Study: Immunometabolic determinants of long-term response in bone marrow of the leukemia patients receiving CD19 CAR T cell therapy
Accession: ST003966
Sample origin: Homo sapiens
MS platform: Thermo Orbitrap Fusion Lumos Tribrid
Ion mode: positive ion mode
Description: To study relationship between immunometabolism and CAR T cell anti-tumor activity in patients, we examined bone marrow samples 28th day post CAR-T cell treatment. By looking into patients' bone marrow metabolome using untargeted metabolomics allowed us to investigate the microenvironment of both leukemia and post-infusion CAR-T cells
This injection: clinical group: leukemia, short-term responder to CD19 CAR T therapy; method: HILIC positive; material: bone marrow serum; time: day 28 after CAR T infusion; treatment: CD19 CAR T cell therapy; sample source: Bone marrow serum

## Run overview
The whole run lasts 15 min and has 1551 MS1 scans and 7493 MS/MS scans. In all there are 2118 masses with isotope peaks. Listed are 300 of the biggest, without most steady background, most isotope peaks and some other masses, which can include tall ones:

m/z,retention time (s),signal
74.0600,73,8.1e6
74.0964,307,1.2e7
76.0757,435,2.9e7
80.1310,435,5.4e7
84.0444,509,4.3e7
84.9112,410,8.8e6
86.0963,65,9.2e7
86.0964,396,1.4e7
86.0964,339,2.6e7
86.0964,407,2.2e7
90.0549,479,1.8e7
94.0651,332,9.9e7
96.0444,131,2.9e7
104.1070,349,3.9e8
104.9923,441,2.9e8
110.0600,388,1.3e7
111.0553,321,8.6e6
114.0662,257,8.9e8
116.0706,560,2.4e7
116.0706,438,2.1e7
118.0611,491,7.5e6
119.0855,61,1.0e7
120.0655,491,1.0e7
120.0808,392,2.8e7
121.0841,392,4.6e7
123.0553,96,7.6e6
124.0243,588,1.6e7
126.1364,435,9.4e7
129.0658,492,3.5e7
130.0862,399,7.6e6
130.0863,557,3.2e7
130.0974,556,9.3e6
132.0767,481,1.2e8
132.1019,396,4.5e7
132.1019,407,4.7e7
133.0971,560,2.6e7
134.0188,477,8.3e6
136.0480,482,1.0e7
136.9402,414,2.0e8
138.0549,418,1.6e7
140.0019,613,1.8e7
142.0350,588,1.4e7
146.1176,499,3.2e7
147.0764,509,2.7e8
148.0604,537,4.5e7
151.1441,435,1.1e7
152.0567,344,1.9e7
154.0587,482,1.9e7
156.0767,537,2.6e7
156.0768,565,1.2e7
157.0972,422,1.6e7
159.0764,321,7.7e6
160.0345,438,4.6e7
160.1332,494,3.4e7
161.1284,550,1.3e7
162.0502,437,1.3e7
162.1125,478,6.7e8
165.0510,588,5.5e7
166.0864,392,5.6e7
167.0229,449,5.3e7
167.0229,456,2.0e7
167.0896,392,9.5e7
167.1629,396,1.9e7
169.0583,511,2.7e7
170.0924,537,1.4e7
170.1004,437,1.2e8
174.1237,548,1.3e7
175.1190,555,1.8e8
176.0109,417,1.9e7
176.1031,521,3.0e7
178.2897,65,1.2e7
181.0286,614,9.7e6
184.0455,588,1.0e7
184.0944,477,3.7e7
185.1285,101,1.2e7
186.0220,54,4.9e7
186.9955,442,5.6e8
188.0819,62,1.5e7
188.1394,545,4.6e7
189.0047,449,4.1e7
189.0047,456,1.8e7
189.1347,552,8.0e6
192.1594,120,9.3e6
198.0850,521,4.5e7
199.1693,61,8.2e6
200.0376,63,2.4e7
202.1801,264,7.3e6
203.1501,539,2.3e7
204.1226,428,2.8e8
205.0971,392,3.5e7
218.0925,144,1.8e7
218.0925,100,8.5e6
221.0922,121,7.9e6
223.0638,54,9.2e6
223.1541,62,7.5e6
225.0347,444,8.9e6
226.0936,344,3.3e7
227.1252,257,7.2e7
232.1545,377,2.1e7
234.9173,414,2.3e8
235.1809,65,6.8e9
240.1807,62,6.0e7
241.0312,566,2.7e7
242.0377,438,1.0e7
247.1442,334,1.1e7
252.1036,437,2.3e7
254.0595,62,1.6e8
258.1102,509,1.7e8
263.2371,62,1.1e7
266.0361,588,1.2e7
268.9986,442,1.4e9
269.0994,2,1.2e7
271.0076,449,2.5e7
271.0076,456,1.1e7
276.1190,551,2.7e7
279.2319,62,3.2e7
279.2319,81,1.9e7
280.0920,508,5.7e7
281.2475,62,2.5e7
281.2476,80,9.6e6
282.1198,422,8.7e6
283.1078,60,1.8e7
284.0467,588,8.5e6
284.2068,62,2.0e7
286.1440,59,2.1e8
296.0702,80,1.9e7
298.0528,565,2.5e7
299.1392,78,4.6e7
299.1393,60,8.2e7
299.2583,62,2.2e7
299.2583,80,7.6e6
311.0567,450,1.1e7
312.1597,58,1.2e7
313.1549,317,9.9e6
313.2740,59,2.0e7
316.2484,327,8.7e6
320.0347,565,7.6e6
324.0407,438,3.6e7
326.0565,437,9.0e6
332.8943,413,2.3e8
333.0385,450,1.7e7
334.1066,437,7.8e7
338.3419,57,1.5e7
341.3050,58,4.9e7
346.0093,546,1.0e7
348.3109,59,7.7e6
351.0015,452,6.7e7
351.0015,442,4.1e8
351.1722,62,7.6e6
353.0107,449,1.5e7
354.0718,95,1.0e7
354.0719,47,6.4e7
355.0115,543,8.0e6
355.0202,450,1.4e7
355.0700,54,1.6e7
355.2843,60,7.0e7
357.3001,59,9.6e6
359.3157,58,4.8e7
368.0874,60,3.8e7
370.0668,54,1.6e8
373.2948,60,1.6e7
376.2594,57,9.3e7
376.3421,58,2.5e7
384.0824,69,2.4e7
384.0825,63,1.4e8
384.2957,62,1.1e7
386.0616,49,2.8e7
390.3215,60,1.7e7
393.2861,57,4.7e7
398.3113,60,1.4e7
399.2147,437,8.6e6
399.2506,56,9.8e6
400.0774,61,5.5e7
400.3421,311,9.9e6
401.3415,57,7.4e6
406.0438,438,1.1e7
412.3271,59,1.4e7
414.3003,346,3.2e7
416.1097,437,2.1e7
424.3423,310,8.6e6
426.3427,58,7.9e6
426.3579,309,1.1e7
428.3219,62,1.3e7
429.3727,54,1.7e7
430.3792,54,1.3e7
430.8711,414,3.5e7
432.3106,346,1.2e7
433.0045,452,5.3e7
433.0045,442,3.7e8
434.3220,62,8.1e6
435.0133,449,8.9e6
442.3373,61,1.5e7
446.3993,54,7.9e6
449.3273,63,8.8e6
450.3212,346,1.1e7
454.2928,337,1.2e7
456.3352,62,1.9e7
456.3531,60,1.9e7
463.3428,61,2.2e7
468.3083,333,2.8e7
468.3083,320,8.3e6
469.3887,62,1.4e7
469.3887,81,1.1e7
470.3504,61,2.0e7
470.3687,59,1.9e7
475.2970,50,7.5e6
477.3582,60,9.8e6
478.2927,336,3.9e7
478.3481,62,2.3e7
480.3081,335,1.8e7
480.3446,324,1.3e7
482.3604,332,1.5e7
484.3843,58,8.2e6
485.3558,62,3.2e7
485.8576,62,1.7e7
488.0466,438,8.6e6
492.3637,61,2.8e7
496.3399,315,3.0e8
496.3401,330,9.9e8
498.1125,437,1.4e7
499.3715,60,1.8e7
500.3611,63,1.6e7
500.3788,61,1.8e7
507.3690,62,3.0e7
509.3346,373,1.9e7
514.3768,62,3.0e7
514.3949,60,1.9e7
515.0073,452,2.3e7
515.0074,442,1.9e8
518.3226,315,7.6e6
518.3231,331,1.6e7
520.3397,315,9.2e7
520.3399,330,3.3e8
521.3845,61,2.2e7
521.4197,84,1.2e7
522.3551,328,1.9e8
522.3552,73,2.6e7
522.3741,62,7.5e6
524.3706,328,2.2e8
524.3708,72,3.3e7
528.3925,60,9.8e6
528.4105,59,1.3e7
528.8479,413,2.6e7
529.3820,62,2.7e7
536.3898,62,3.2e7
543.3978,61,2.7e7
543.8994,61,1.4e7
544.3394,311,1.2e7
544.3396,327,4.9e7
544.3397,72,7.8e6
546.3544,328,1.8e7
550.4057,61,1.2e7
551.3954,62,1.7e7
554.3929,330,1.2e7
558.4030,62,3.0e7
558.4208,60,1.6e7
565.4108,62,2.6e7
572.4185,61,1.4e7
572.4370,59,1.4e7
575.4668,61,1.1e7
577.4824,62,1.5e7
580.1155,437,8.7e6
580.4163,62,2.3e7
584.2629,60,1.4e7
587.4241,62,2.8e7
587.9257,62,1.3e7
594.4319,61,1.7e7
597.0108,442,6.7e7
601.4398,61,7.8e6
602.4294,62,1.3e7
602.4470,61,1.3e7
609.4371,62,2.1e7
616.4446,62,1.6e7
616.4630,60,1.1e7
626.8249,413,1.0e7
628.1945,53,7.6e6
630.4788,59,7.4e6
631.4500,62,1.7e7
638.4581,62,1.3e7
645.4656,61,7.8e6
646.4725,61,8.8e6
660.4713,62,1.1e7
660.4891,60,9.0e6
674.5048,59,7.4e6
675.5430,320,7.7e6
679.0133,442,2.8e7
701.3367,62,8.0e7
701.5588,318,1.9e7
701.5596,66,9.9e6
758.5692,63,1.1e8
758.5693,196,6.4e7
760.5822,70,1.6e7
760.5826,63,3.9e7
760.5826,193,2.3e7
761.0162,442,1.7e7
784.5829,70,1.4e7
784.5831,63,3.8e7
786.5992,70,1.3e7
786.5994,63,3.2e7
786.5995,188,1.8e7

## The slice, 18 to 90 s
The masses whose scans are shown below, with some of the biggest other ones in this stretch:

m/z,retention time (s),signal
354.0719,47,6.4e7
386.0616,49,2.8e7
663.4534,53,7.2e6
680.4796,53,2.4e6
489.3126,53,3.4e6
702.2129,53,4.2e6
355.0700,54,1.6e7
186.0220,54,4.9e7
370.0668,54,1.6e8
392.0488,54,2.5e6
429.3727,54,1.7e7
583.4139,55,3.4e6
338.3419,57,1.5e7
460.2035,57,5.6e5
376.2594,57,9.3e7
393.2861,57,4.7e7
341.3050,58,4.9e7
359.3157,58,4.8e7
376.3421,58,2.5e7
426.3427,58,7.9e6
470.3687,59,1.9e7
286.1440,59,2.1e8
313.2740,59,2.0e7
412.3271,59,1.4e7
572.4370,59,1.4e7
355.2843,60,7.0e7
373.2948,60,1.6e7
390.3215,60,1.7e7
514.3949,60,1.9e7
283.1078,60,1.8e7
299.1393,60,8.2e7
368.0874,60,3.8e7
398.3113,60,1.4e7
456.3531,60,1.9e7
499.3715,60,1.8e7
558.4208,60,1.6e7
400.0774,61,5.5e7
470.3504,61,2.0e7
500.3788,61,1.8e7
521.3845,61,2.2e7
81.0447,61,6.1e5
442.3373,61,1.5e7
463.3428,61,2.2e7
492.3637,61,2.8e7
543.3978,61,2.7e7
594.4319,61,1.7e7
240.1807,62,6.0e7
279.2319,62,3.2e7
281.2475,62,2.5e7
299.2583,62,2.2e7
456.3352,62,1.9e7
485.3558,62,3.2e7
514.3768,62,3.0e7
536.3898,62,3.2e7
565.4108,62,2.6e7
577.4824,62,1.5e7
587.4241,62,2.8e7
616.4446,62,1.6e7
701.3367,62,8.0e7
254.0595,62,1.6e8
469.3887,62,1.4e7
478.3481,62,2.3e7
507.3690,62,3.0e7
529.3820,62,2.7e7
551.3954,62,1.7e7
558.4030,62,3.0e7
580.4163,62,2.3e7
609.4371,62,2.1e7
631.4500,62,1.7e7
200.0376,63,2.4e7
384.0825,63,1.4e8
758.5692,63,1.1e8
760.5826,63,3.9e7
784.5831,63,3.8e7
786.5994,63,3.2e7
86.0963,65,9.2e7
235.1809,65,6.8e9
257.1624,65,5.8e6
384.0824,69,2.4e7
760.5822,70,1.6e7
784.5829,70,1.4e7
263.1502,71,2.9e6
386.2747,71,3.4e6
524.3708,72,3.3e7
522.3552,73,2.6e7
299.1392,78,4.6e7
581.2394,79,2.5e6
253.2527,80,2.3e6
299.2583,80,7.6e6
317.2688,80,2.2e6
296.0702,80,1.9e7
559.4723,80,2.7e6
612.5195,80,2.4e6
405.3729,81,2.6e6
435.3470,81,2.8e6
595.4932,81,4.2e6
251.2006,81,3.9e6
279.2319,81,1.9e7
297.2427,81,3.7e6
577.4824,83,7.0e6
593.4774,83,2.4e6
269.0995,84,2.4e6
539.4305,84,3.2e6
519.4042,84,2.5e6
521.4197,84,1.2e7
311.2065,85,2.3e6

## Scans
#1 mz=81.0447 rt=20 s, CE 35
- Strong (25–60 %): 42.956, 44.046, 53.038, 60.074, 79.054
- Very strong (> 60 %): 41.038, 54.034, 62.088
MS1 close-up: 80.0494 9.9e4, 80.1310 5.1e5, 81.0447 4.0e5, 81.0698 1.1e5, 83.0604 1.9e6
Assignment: Likely formula C4H4N2 ([M+H]+, ion C4H5N2+).

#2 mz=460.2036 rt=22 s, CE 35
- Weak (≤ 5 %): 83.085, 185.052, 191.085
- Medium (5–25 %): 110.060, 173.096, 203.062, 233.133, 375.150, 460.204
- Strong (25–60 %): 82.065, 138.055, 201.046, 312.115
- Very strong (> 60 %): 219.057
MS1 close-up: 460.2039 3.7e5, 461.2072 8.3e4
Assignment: Small ions: 138.055 C7H8NO2+, 110.060 C6H8NO+, 82.065 C5H8N+. Formula: undetermined. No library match.

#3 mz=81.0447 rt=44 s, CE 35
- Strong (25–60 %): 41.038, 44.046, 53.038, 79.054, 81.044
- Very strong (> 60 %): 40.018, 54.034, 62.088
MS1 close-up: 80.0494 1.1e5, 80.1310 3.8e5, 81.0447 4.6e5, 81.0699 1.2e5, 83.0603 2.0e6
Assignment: The ion is C4H5N2+.

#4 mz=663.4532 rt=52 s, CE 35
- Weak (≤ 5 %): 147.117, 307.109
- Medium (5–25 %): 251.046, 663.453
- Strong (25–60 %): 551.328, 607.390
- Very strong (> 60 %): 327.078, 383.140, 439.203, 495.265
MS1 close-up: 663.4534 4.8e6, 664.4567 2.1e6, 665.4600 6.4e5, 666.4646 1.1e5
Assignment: The ion is C42H64O4P+.
Fragment ions: 663.453 C42H64O4P+ precursor; 607.390 C38H56O4P+ (C4H8 lost); 551.328 C34H48O4P+; 495.265 C30H40O4P+; 439.203 C26H32O4P+; 383.140 C22H24O4P+; 327.078 C18H16O4P+; 251.046 C12H12O4P+

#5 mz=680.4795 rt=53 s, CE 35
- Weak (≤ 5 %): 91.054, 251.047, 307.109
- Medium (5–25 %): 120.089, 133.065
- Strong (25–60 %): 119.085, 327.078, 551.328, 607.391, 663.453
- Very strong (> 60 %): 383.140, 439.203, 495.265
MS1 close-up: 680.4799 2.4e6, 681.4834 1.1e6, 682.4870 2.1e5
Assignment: Likely Tris(2,4-di-tert-butylphenyl)phosphate, CC(C)(C)c1ccc(OP(=O)(Oc2ccc(C(C)(C)C)cc2C(C)(C)C)Oc2ccc(C(C)(C)C)cc2C(C)(C)C)c(C(C)(C)C)c1 or a close isomer (C42H63O4P, [M+NH4]+).
Candidates for C42H63O4P [M+NH4]+, with the chance of each: Tris(2,4-di-tert-butylphenyl)phosphate, CC(C)(C)c1ccc(OP(=O)(Oc2ccc(C(C)(C)C)cc2C(C)(C)C)Oc2ccc(C(C)(C)C)cc2C(C)(C)C)c(C(C)(C)C)c1, p=0.41; something else, p=0.59
Fragment ions: 663.453 C42H64O4P+ (NH3 lost); 607.391 C38H56O4P+ (C4H11N lost); 495.265 C30H40O4P+; 439.203 C26H32O4P+; 383.140 C22H24O4P+; 327.078 C18H16O4P+; 133.065 C9H9O+; 119.085 C9H11+

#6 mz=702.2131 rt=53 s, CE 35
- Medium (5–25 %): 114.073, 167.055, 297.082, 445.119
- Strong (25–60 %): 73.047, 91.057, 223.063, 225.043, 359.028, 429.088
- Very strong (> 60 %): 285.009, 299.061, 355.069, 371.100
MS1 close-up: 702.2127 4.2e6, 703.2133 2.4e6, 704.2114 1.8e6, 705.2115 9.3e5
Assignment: Reads as siloxane background ion.

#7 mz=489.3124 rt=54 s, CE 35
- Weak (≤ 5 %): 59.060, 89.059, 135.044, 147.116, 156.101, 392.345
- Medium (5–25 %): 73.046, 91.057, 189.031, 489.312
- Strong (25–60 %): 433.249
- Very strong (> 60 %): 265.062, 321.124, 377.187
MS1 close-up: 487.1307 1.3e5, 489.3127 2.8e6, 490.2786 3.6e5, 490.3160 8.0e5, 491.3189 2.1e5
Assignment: Likely formula C29H45O4P ([M+H]+, ion C29H46O4P+).
Fragment ions: 489.312 C29H46O4P+ precursor; 433.249 C25H38O4P+ (C4H8 lost); 377.187 C21H30O4P+; 321.124 C17H22O4P+; 265.062 C13H14O4P+; 189.031 C7H10O4P+; 147.116 C11H15+

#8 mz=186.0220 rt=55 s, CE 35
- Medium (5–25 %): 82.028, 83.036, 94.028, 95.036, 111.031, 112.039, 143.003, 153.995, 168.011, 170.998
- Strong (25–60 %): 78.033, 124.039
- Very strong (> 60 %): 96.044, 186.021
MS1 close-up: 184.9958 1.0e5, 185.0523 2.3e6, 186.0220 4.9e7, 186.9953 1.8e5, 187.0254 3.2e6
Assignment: The ion is C7H8NO3S+.
Fragment ions: 186.021 C7H8NO3S+ precursor; 170.998 C6H5NO3S+•; 168.011 C7H6NO2S+ (H2O lost); 153.995 C6H4NO2S+ (CH4O lost); 143.003 C5H5NO2S+•; 124.039 C6H6NO2+ (CH2OS lost); 112.039 C5H6NO2+ (C2H2OS lost); 111.031 C5H5NO2+•; 96.044 C5H6NO+ (C2H2O2S lost); 94.028 C5H4NO+ (C2H4O2S lost); 82.028 C4H4NO+; 78.033 C5H4N+

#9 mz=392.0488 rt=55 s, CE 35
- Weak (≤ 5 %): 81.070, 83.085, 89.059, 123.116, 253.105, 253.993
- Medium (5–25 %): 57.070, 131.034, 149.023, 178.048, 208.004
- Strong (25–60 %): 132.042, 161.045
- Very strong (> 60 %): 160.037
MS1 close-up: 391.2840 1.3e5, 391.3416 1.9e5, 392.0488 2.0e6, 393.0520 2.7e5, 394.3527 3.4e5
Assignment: Tentatively COc1c(CS(=O)c2nc3ccc(OC(F)F)cc3[nH]2)[nH]ccc1=O (C15H13F2N3O4S, [M+Na]+). This ion alone may not settle the call.
Fragment ions: 131.034 C5H7O4+; 57.070 C4H9+

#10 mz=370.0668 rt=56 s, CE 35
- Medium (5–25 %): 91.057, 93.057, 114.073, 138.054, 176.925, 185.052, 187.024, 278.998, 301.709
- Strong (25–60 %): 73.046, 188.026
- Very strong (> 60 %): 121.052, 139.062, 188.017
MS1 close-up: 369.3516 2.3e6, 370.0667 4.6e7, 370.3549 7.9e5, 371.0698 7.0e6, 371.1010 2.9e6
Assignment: Elutes with scan 9, and together they fit one molecule, C15H13F2N3O4S, as [M+Na]+ there and [M+H]+ here. Tentatively COc1c(CS(=O)c2nc3ccc(OC(F)F)cc3[nH]2)[nH]ccc1=O (C15H13F2N3O4S, [M+H]+). Likely class: Benzimidazoles. A better scan would help confirm this.
Candidates for C15H13F2N3O4S [M+H]+, with the chance of each: COc1c(CS(=O)c2nc3ccc(OC(F)F)cc3[nH]2)[nH]ccc1=O, p=0.56; COc1ccnc(CS(=O)c2nc3ccc(OC(F)F)cc3[nH]2)c1O (in silico), p=0.04; something else, p=0.40
Fragment ions: 278.998 C12H6FNO4S+•; 188.017 C7H7FNO2S+; 185.052 C8H7F2N2O+; 139.062 C7H9NO2+•; 138.054 C7H8NO2+; 121.052 C7H7NO+•; 93.057 C6H7N+•

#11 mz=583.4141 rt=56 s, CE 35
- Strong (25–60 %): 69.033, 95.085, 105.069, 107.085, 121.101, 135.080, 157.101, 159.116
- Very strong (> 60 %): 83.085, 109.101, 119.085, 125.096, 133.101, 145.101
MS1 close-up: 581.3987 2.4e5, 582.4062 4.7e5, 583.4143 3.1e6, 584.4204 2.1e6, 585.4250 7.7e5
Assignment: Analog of Astaxanthin (CC(C=CC=C(C)C=CC1C(C)C(=O)C(=O)CC1(C)C)=CC=CC=C(C)C=CC=C(C)C=CC1C(C)C(=O)C(=O)CC1(C)C); mass difference -13.9793, +H2 -O. Formula C40H54O3, [M+H]+. The link is tentative.
Fragment ions: 159.116 C12H15+; 157.101 C12H13+; 145.101 C11H13+; 135.080 C9H11O+; 133.101 C10H13+; 125.096 C8H13O+; 121.101 C9H13+; 119.085 C9H11+; 109.101 C8H13+; 107.085 C8H11+; 105.069 C8H9+; 95.085 C7H11+; 83.085 C6H11+

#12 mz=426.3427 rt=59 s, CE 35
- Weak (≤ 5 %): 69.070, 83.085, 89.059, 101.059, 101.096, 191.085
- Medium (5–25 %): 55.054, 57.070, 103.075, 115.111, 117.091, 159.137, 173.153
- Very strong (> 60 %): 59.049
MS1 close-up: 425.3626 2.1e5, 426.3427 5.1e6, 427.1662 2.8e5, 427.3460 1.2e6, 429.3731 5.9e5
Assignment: Likely formula C21H44O7 ([M+NH4]+, ion C21H48NO7+).
Fragment ions: 173.153 C10H21O2+; 159.137 C9H19O2+; 117.091 C6H13O2+; 115.111 C7H15O+; 103.075 C5H11O2+; 89.059 C4H9O2+; 59.049 C3H7O+; 57.070 C4H9+; 55.054 C4H7+

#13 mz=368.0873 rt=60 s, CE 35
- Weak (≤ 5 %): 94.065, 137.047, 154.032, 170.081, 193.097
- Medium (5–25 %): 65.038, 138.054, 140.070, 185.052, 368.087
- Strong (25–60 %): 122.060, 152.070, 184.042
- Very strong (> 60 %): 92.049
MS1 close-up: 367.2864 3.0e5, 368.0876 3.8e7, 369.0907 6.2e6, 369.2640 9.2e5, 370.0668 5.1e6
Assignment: C16H15F2N3O3S, seen as [M+H]+. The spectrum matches Pantoprazole sulfide, c1cc(OC(F)F)cc2nc(SCc3nccc(OC)c3OC)[nH]c12 (MSI level 2).
Fragment ions: 368.087 C16H16F2N3O3S+ precursor; 185.052 C8H7F2N2O+ from *c1nc2cc(OC(F)F)ccc2[nH]1; 154.032 C7H8NOS+; 152.070 C8H10NO2+ from *Cc1nccc(OC)c1OC; 138.054 C7H8NO2+ from *c1nccc(OC)c1OC; 122.060 C7H8NO+; 94.065 C6H8N+; 92.049 C6H6N+; 65.038 C5H5+

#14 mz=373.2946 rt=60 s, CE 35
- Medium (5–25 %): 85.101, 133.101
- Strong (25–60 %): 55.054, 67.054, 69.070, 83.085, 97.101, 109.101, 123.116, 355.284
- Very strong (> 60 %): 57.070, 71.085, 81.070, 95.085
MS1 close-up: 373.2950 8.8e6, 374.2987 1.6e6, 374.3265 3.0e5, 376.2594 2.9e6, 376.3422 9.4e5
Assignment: The ion is C21H41O5+.
Fragment ions: 355.284 C21H39O4+ (H2O lost); 133.101 C10H13+; 123.116 C9H15+; 109.101 C8H13+; 97.101 C7H13+; 95.085 C7H11+; 85.101 C6H13+; 83.085 C6H11+; 81.070 C6H9+; 71.085 C5H11+; 69.070 C5H9+; 67.054 C5H7+; 57.070 C4H9+; 55.054 C4H7+

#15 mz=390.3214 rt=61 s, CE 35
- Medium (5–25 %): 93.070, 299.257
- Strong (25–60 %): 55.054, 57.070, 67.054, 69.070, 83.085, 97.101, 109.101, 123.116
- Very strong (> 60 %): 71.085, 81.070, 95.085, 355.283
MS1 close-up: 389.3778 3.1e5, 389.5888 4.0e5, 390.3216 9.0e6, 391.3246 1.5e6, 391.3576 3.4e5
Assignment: Comes out with scan 14, and together they fit one molecule, C21H40O5, as [M+H]+ there and [M+NH4]+ here. The ion is then C21H44NO5+.
Fragment ions: 355.283 C21H39O4+ (H2O + NH3 lost); 123.116 C9H15+; 109.101 C8H13+; 97.101 C7H13+; 95.085 C7H11+; 93.070 C7H9+; 83.085 C6H11+; 81.070 C6H9+; 71.085 C5H11+; 69.070 C5H9+; 67.054 C5H7+; 57.070 C4H9+; 55.054 C4H7+

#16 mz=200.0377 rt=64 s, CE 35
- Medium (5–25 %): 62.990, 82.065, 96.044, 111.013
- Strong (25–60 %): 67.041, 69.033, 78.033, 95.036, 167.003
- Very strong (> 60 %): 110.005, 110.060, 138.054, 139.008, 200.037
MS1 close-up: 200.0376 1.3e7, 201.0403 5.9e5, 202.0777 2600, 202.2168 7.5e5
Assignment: The ion is C8H10NO3S+.
Fragment ions: 200.037 C8H10NO3S+ precursor; 167.003 C7H5NO2S+•; 139.008 C6H5NOS+•; 138.054 C7H8NO2+ (CH2OS lost); 111.013 C5H5NS+•; 110.060 C6H8NO+ (C2H2O2S lost); 110.005 C5H4NS+ (C3H6O3 lost); 96.044 C5H6NO+; 95.036 C5H5NO+•; 82.065 C5H8N+; 78.033 C5H4N+; 69.033 C4H5O+; 62.990 CH3OS+

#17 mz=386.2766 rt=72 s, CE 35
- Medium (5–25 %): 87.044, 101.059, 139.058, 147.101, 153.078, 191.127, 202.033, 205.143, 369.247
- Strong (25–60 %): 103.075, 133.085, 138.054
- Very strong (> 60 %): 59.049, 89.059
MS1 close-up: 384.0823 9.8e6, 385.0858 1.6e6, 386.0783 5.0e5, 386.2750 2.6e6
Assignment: Small ions: 147.101 C7H15O3+, 138.054 C7H8NO2+, 133.085 C6H13O3+, 103.075 C5H11O2+, 101.059 C5H9O2+, 89.059 C4H9O2+, 87.044 C4H7O2+, 59.049 C3H7O+. Formula: undetermined. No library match.

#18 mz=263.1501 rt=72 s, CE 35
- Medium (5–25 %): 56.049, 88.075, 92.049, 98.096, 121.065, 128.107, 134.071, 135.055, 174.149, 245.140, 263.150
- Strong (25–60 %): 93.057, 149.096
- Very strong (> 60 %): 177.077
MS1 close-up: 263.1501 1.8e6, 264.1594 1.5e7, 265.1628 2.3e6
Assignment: Likely formula C13H18N4O2 ([M+H]+, ion C13H19N4O2+).
Fragment ions: 263.150 C13H19N4O2+ precursor; 245.140 C13H17N4O+ (H2O lost); 177.077 C8H9N4O+ (C5H10O lost); 149.096 C10H13O+; 135.055 C7H7N2O+; 134.071 C7H8N3+; 128.107 C7H14NO+; 121.065 C8H9O+; 98.096 C6H12N+; 93.057 C6H7N+•; 92.049 C6H6N+; 88.075 C4H10NO+; 56.049 C3H6N+

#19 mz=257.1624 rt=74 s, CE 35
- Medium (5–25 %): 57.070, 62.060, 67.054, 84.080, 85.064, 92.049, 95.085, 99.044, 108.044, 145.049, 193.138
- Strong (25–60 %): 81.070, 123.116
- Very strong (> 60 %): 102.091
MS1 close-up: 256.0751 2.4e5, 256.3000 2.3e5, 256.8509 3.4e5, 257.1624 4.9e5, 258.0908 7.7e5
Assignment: Likely formula C14H22N2O ([M+Na]+, ion C14H22N2NaO+). This ion alone may not settle the call.
Fragment ions: 123.116 C9H15+; 108.044 C6H6NO+; 102.091 C5H12NO+; 95.085 C7H11+; 92.049 C6H6N+; 85.064 C5H9O+; 84.080 C5H10N+; 81.070 C6H9+; 67.054 C5H7+; 62.060 C2H8NO+; 57.070 C4H9+

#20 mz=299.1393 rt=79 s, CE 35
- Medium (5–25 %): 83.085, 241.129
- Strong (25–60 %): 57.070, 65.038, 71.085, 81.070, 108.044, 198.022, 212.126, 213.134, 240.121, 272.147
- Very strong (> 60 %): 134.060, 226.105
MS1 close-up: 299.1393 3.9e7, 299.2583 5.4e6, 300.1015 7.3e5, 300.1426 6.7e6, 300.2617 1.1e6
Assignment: Likely formula C17H18N2O3 ([M+H]+, ion C17H19N2O3+). A better scan would help confirm this.
Fragment ions: 134.060 C8H8NO+; 108.044 C6H6NO+; 83.085 C6H11+; 81.070 C6H9+; 71.085 C5H11+; 65.038 C5H5+; 57.070 C4H9+

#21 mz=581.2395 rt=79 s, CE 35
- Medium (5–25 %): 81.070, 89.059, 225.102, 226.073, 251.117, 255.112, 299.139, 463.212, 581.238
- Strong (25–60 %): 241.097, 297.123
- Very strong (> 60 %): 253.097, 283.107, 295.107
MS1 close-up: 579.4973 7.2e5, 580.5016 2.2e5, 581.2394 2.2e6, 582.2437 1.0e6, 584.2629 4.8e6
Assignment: Best ion formula, uncertain: C33H33N4O6+.
Fragment ions: 581.238 C33H33N4O6+ precursor; 463.212 C29H27N4O2+; 299.139 C17H19N2O3+; 297.123 C17H17N2O3+; 295.107 C17H15N2O3+; 283.107 C16H15N2O3+; 255.112 C15H15N2O2+; 253.097 C15H13N2O2+; 251.117 C16H15N2O+; 241.097 C14H13N2O2+; 225.102 C14H13N2O+; 81.070 C6H9+

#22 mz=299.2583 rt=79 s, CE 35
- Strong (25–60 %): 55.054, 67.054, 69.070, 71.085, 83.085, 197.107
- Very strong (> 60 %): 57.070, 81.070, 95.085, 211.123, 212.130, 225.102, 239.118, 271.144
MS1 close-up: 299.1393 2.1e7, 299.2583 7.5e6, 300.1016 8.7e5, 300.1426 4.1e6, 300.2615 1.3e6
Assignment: Small ions: 95.085 C7H11+, 83.085 C6H11+, 81.070 C6H9+, 71.085 C5H11+, 69.070 C5H9+, 67.054 C5H7+, 57.070 C4H9+, 55.054 C4H7+. Formula: undetermined. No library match. The spectrum may be mixed.

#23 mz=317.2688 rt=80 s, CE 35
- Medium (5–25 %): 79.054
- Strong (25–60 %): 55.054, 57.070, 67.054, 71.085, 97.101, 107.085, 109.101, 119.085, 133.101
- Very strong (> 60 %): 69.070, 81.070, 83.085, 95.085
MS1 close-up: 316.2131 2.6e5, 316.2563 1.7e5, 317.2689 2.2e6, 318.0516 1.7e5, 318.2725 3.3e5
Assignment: Formula C18H36O4, ion [M+H]+. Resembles 9,10-Dihydroxystearic acid (CCCCCCCCC(O)C(O)CCCCCCCC(=O)O) but not peak for peak; possibly an isomer. Chain, branch and double-bond positions are not determined.
Fragment ions: 109.101 C8H13+; 97.101 C7H13+; 95.085 C7H11+; 83.085 C6H11+; 81.070 C6H9+; 71.085 C5H11+; 69.070 C5H9+; 67.054 C5H7+; 57.070 C4H9+; 55.054 C4H7+

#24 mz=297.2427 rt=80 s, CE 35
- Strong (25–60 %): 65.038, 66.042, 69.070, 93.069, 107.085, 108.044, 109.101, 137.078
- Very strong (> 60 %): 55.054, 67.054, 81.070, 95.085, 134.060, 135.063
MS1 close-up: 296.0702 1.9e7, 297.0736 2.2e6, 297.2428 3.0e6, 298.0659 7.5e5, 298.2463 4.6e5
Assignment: The ion is C18H33O3+.
Fragment ions: 109.101 C8H13+; 107.085 C8H11+; 95.085 C7H11+; 93.069 C7H9+; 81.070 C6H9+; 69.070 C5H9+; 67.054 C5H7+; 65.038 C5H5+; 55.054 C4H7+

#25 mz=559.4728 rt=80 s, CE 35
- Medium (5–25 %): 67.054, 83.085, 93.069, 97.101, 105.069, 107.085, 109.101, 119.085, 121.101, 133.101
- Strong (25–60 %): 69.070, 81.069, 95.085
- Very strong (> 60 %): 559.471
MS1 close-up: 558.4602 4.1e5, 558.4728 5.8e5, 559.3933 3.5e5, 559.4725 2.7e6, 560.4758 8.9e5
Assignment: Best ion formula, uncertain: C36H63O4+.
Fragment ions: 559.471 C36H63O4+ precursor; 133.101 C10H13+; 121.101 C9H13+; 119.085 C9H11+; 109.101 C8H13+; 107.085 C8H11+; 105.069 C8H9+; 97.101 C7H13+; 95.085 C7H11+; 93.069 C7H9+; 83.085 C6H11+; 81.069 C6H9+; 69.070 C5H9+; 67.054 C5H7+

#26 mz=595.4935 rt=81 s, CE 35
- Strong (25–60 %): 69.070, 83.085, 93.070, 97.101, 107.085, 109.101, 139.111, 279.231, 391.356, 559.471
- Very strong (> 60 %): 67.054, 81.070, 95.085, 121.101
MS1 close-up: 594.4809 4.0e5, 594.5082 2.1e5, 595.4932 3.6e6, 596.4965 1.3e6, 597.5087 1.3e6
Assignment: Best ion formula, uncertain: C36H67O6+.
Fragment ions: 559.471 C36H63O4+ (2 H2O lost); 391.356 C26H47O2+; 279.231 C18H31O2+; 139.111 C9H15O+; 121.101 C9H13+; 109.101 C8H13+; 107.085 C8H11+; 97.101 C7H13+; 95.085 C7H11+; 93.070 C7H9+; 83.085 C6H11+; 81.070 C6H9+; 69.070 C5H9+; 67.054 C5H7+

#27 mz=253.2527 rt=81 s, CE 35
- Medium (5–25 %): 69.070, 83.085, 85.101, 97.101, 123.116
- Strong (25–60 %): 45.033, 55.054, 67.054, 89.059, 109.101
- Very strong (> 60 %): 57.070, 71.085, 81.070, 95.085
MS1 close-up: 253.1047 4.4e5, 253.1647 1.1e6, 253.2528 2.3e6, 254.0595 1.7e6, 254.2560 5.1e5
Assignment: The ion is C17H33O+.
Fragment ions: 123.116 C9H15+; 109.101 C8H13+; 97.101 C7H13+; 95.085 C7H11+; 85.101 C6H13+; 83.085 C6H11+; 81.070 C6H9+; 71.085 C5H11+; 69.070 C5H9+; 67.054 C5H7+; 57.070 C4H9+; 55.054 C4H7+; 45.033 C2H5O+

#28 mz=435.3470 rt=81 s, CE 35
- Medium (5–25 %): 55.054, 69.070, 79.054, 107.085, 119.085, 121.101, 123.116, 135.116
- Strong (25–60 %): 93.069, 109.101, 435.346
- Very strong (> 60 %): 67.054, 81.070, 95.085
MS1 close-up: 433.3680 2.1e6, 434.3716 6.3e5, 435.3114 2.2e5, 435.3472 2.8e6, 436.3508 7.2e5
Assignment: The ion is C27H47O4+.
Fragment ions: 435.346 C27H47O4+ precursor; 135.116 C10H15+; 123.116 C9H15+; 121.101 C9H13+; 119.085 C9H11+; 109.101 C8H13+; 107.085 C8H11+; 95.085 C7H11+; 93.069 C7H9+; 81.070 C6H9+; 79.054 C6H7+; 69.070 C5H9+; 67.054 C5H7+; 55.054 C4H7+

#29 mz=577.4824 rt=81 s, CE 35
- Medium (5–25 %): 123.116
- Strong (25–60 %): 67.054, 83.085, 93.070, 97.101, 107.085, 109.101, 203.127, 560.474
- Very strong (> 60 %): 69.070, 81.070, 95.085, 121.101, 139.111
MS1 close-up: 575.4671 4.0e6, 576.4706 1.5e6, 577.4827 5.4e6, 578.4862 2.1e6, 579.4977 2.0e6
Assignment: Tentatively the lipid FA 36:3;O4 (C36H66O6, [M+H-H2O]+).
Fragment ions: 203.127 C10H19O4+; 139.111 C9H15O+; 123.116 C9H15+; 121.101 C9H13+; 109.101 C8H13+; 107.085 C8H11+; 97.101 C7H13+; 95.085 C7H11+; 93.070 C7H9+; 83.085 C6H11+; 81.070 C6H9+; 69.070 C5H9+; 67.054 C5H7+

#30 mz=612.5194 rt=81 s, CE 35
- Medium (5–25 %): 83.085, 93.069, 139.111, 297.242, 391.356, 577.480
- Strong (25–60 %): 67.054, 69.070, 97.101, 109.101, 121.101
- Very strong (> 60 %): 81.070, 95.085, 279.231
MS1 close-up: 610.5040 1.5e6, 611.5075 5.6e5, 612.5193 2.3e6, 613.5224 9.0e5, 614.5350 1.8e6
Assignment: Appears at about the same time as scan 26, and together they fit one molecule, C36H66O6, as [M+H]+ there and [M+NH4]+ here. Likely the lipid FA 36:3;O4 (C36H66O6, [M+NH4]+).
Fragment ions: 577.480 C36H65O5+ (H2O + NH3 lost); 391.356 C26H47O2+; 297.242 C18H33O3+; 279.231 C18H31O2+; 139.111 C9H15O+; 121.101 C9H13+; 109.101 C8H13+; 97.101 C7H13+; 95.085 C7H11+; 93.069 C7H9+; 83.085 C6H11+; 81.070 C6H9+; 69.070 C5H9+; 67.054 C5H7+

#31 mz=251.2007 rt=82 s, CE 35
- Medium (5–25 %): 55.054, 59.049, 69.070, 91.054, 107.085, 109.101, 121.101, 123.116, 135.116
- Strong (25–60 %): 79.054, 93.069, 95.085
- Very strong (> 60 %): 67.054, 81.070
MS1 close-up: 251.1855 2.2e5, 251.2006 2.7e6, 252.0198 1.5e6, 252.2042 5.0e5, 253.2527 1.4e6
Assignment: The ion is C16H27O2+.
Fragment ions: 135.116 C10H15+; 123.116 C9H15+; 121.101 C9H13+; 109.101 C8H13+; 107.085 C8H11+; 95.085 C7H11+; 93.069 C7H9+; 91.054 C7H7+; 81.070 C6H9+; 79.054 C6H7+; 69.070 C5H9+; 67.054 C5H7+; 59.049 C3H7O+; 55.054 C4H7+

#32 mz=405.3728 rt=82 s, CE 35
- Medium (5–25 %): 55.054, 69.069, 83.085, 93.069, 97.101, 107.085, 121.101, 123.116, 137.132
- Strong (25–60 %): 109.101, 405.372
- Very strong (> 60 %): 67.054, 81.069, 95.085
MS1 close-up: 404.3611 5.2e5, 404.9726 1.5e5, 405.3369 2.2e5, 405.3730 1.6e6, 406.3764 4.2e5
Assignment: The ion is C27H49O2+. Likely class: Fatty Acyls.
Fragment ions: 405.372 C27H49O2+ precursor; 137.132 C10H17+; 123.116 C9H15+; 121.101 C9H13+; 109.101 C8H13+; 107.085 C8H11+; 97.101 C7H13+; 95.085 C7H11+; 93.069 C7H9+; 83.085 C6H11+; 81.069 C6H9+; 69.069 C5H9+; 67.054 C5H7+; 55.054 C4H7+

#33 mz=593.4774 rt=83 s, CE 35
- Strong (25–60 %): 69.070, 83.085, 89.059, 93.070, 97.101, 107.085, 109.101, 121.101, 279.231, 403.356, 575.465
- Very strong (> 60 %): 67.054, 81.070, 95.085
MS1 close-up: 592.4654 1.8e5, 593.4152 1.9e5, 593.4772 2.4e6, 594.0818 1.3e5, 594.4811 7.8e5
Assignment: Best ion formula, uncertain: C36H65O6+.
Fragment ions: 575.465 C36H63O5+ (H2O lost); 403.356 C27H47O2+; 279.231 C18H31O2+; 121.101 C9H13+; 109.101 C8H13+; 107.085 C8H11+; 97.101 C7H13+; 95.085 C7H11+; 93.070 C7H9+; 83.085 C6H11+; 81.070 C6H9+; 69.070 C5H9+; 67.054 C5H7+

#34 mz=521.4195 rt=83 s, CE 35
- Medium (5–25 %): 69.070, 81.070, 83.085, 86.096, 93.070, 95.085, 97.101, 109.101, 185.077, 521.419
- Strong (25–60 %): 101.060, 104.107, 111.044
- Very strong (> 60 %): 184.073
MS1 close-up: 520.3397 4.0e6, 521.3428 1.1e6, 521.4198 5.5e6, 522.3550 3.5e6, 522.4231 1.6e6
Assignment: Small ions: 111.044 C6H7O2+, 109.101 C8H13+, 104.107 C5H14NO+, 101.060 C5H9O2+, 97.101 C7H13+, 95.085 C7H11+, 93.070 C7H9+, 86.096 C5H12N+, 83.085 C6H11+, 81.070 C6H9+, 69.070 C5H9+. Candidate ion formulas, none certain: C26H58N4O4P+, score 0.31. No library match.

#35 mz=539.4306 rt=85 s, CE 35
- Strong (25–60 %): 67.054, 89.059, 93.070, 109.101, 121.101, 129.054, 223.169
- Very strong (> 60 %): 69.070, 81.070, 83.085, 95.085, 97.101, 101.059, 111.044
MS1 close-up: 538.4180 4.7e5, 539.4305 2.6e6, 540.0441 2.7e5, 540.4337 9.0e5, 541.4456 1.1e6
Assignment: Small ions: 129.054 C6H9O3+, 121.101 C9H13+, 111.044 C6H7O2+, 109.101 C8H13+, 101.059 C5H9O2+, 97.101 C7H13+, 95.085 C7H11+, 93.070 C7H9+, 89.059 C4H9O2+, 83.085 C6H11+, 81.070 C6H9+, 69.070 C5H9+, 67.054 C5H7+. Formula: undetermined. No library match.

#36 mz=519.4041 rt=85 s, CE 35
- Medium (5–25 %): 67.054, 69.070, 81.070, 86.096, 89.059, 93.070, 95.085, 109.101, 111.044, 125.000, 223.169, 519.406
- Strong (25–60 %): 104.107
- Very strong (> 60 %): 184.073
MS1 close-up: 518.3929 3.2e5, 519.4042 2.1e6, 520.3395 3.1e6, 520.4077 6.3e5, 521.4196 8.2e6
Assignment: Small ions: 111.044 C6H7O2+, 109.101 C8H13+, 104.107 C5H14NO+, 95.085 C7H11+, 93.070 C7H9+, 89.059 C4H9O2+, 86.096 C5H12N+, 81.070 C6H9+, 69.070 C5H9+, 67.054 C5H7+. Formula: undetermined. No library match.

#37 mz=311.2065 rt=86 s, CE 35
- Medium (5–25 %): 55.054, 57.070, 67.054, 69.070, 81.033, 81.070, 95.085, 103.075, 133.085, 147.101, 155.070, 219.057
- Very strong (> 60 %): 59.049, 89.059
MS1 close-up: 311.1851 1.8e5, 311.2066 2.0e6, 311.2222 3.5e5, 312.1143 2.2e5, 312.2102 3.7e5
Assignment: Likely formula C14H30O7 ([M+H]+, ion C14H31O7+). Likely class: Organooxygen compounds.
Candidates for C14H30O7 [M+H]+, with the chance of each: COCCOCCOCCOCCOCCOCCOC, p=0.11; OCCOCCOCCCOCCCOCCOCCO, p=0.04; something else, p=0.85
Fragment ions: 155.070 C8H11O3+; 147.101 C7H15O3+; 133.085 C6H13O3+; 103.075 C5H11O2+; 95.085 C7H11+; 89.059 C4H9O2+; 81.070 C6H9+; 81.033 C5H5O+; 69.070 C5H9+; 67.054 C5H7+; 59.049 C3H7O+; 57.070 C4H9+; 55.054 C4H7+

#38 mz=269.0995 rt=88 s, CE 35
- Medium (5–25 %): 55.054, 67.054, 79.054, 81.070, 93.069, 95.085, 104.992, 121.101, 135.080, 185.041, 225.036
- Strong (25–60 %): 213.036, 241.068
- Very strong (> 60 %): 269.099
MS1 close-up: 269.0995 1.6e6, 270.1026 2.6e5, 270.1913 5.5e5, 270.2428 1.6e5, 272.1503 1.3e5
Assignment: Likely 2,4-Diethyl-thioxanthen-9-one, CCc1cc(CC)c2sc3ccccc3c(=O)c2c1 or a close isomer (C17H16OS, [M+H]+).
Candidates for C17H16OS [M+H]+, with the chance of each: 2,4-Diethyl-thioxanthen-9-one, CCc1cc(CC)c2sc3ccccc3c(=O)c2c1, p=0.40; 1,2-diethylthioxanthen-9-one, CCc1ccc2sc3ccccc3c(=O)c2c1CC, p=0.05; 2,7-diethylthioxanthen-9-one, CCc1ccc2sc3ccc(CC)cc3c(=O)c2c1, p=0.03; 1,4-diethylthioxanthen-9-one, CCc1ccc(CC)c2c(=O)c3ccccc3sc12, p=0.03; something else, p=0.49
Fragment ions: 269.099 C17H17OS+ precursor; 241.068 C15H13OS+ (C2H4 lost); 225.036 C14H9OS+ (C3H8 lost); 213.036 C13H9OS+ (C4H8 lost); 185.041 C12H9S+ (C5H8O lost); 135.080 C9H11O+; 121.101 C9H13+; 95.085 C7H11+; 93.069 C7H9+; 81.070 C6H9+; 79.054 C6H7+; 67.054 C5H7+; 55.054 C4H7+

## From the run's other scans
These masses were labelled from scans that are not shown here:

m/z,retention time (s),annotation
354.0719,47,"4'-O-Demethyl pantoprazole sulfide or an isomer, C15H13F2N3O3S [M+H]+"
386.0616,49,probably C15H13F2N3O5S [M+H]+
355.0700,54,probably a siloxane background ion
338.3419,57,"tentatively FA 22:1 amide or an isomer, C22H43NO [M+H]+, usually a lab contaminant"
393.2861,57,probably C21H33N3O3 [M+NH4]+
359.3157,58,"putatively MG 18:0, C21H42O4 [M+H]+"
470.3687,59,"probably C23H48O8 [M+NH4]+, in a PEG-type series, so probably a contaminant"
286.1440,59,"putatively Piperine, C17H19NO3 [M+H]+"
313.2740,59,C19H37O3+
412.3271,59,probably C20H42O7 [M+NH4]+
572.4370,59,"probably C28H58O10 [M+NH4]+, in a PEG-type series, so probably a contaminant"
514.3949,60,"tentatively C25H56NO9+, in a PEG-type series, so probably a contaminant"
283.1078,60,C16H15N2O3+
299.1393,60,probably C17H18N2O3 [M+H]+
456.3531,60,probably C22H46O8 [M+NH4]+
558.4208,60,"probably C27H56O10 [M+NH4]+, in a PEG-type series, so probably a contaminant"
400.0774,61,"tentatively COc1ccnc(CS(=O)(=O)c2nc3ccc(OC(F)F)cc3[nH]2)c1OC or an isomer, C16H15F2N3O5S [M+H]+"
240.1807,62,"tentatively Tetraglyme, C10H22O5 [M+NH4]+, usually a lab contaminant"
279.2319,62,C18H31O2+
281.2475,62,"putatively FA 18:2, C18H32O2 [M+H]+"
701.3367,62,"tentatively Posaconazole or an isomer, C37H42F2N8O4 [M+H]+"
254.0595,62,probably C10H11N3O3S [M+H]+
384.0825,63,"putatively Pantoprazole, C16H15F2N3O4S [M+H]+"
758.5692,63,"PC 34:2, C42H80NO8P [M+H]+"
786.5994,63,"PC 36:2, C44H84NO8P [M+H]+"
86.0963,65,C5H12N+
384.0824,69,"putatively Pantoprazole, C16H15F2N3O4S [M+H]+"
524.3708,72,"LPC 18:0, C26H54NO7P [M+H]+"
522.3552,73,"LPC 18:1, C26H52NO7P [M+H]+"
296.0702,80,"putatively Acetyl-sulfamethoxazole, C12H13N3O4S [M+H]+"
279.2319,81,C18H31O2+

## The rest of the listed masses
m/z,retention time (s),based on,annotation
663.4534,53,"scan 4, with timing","probably [M+H]+ of the molecule that gives 680.4796 (likely Tris(2,4-di-tert-butylphenyl)phosphate or an isomer), usually a lab contaminant"
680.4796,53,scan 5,"likely Tris(2,4-di-tert-butylphenyl)phosphate or an isomer, C42H63O4P [M+NH4]+, usually a lab contaminant"
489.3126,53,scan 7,probably C29H45O4P [M+H]+
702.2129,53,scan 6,probably a siloxane background ion
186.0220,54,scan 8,C7H8NO3S+
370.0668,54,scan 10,"tentatively COc1c(CS(=O)c2nc3ccc(OC(F)F)cc3[nH]2)[nH]ccc1=O, C15H13F2N3O4S [M+H]+"
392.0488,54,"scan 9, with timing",probably [M+Na]+ of the molecule that gives 370.0668 (C15H13F2N3O4S)
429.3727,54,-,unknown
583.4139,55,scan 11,probably C40H54O3 [M+H]+
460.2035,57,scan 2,unknown
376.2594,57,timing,probably [M+H]+ of the molecule that gives 393.2861 (C21H33N3O3)
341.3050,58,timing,probably [M+H-H2O]+ of the molecule that gives 359.3157 (putatively MG 18:0)
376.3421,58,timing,probably [M+NH4]+ of the molecule that gives 359.3157 (putatively MG 18:0)
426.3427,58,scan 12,"probably C21H44O7 [M+NH4]+, in a PEG-type series, so probably a contaminant"
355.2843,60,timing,probably [M+H-H2O]+ of the molecule that gives 390.3215 (C21H40O5)
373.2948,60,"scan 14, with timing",probably [M+H]+ of the molecule that gives 390.3215 (C21H40O5)
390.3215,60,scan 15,probably C21H40O5 [M+NH4]+
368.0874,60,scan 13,"putatively Pantoprazole sulfide, C16H15F2N3O3S [M+H]+"
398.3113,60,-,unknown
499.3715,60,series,"likely an ethoxylated polymer, in a series with steps of C2H4O"
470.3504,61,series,"likely an ethoxylated polymer, in a series with steps of C2H4O"
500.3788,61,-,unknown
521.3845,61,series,"likely an ethoxylated polymer, in a series with steps of C2H4O"
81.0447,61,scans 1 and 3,probably C4H4N2 [M+H]+
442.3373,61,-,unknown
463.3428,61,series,"likely an ethoxylated polymer, in a series with steps of C2H4O"
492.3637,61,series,"likely an ethoxylated polymer, in a series with steps of C2H4O"
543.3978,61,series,"likely an ethoxylated polymer, in a series with steps of C2H4O"
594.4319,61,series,"likely an ethoxylated polymer, in a series with steps of C2H4O"
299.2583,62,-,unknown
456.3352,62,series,"likely an ethoxylated polymer, in a series with steps of C2H4O"
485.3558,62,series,"likely an ethoxylated polymer, in a series with steps of C2H4O"
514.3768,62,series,"likely an ethoxylated polymer, in a series with steps of C2H4O"
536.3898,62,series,"likely an ethoxylated polymer, in a series with steps of C2H4O"
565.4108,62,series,"likely an ethoxylated polymer, in a series with steps of C2H4O"
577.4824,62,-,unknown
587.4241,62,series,"likely an ethoxylated polymer, in a series with steps of C2H4O"
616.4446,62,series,"likely an ethoxylated polymer, in a series with steps of C2H4O"
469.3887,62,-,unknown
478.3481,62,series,"likely an ethoxylated polymer, in a series with steps of C2H4O"
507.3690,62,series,"likely an ethoxylated polymer, in a series with steps of C2H4O"
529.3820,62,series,"likely an ethoxylated polymer, in a series with steps of C2H4O"
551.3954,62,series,"likely an ethoxylated polymer, in a series with steps of C2H4O"
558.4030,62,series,"likely an ethoxylated polymer, in a series with steps of C2H4O"
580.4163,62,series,"likely an ethoxylated polymer, in a series with steps of C2H4O"
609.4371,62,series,"likely an ethoxylated polymer, in a series with steps of C2H4O"
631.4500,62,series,"likely an ethoxylated polymer, in a series with steps of C2H4O"
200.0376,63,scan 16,C8H10NO3S+
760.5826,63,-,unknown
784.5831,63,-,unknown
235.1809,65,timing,probably [M+H]+ of the molecule that gives 257.1624 (C14H22N2O)
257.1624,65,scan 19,probably C14H22N2O [M+Na]+
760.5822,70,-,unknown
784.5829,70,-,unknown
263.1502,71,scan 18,probably C13H18N4O2 [M+H]+
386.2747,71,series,"likely an ethoxylated polymer, in a series with steps of C2H4O"
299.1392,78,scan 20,probably C17H18N2O3 [M+H]+
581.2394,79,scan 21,tentatively C33H33N4O6+
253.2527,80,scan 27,C17H33O+
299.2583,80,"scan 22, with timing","probably [M+H-H2O]+ of the molecule that gives 317.2688 (tentatively 9,10-Dihydroxystearic acid or an isomer)"
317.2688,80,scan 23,"tentatively 9,10-Dihydroxystearic acid or an isomer, C18H36O4 [M+H]+"
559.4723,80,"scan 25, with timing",probably [M+H-2H2O]+ of the molecule that gives 612.5195 (likely FA 36:3;O4)
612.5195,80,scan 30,"likely FA 36:3;O4, C36H66O6 [M+NH4]+"
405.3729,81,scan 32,C27H49O2+
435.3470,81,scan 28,C27H47O4+
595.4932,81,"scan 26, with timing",probably [M+H]+ of the molecule that gives 612.5195 (likely FA 36:3;O4)
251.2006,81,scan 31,C16H27O2+
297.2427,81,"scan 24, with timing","C18H33O3+, probably an in-source fragment of the molecule that gives 612.5195 (likely FA 36:3;O4)"
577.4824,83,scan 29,"tentatively FA 36:3;O4, C36H66O6 [M+H-H2O]+"
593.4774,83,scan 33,tentatively C36H65O6+
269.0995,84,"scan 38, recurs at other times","likely 2,4-Diethyl-thioxanthen-9-one or an isomer, C17H16OS [M+H]+, usually a lab contaminant (perhaps background, or a peak's tail)"
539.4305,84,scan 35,unknown
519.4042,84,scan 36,unknown
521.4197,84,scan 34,unknown
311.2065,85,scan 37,probably C14H30O7 [M+H]+

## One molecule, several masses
- At 53 s, 2 masses probably come from one molecule, likely Tris(2,4-di-tert-butylphenyl)phosphate or an isomer (C42H63O4P), usually a lab contaminant: 680.4796 [M+NH4]+ and 663.4534 [M+H]+.
- At 54 s, 2 masses probably come from one molecule, tentatively COc1c(CS(=O)c2nc3ccc(OC(F)F)cc3[nH]2)[nH]ccc1=O (C15H13F2N3O4S): 370.0668 [M+H]+ and 392.0488 [M+Na]+.
- At 57 s, 2 masses probably come from one molecule, C21H33N3O3: 393.2861 [M+NH4]+ and 376.2594 [M+H]+.
- At 58 s, 3 masses probably come from one molecule, putatively MG 18:0 (C21H42O4): 359.3157 [M+H]+, 376.3421 [M+NH4]+ and 341.3050 [M+H-H2O]+.
- At 60 s, 3 masses probably come from one molecule, C21H40O5: 390.3215 [M+NH4]+, 373.2948 [M+H]+ and 355.2843 [M+H-H2O]+.
- At 65 s, 2 masses probably come from one molecule, C14H22N2O: 257.1624 [M+Na]+ and 235.1809 [M+H]+.
- At 80 s, 2 masses probably come from one molecule, tentatively 9,10-Dihydroxystearic acid or an isomer (C18H36O4): 317.2688 [M+H]+ and 299.2583 [M+H-H2O]+.
- At 80 s, 4 masses probably come from one molecule, likely FA 36:3;O4 (C36H66O6): 612.5195 [M+NH4]+, 595.4932 [M+H]+, 559.4723 [M+H-2H2O]+ and 297.2427 fragment.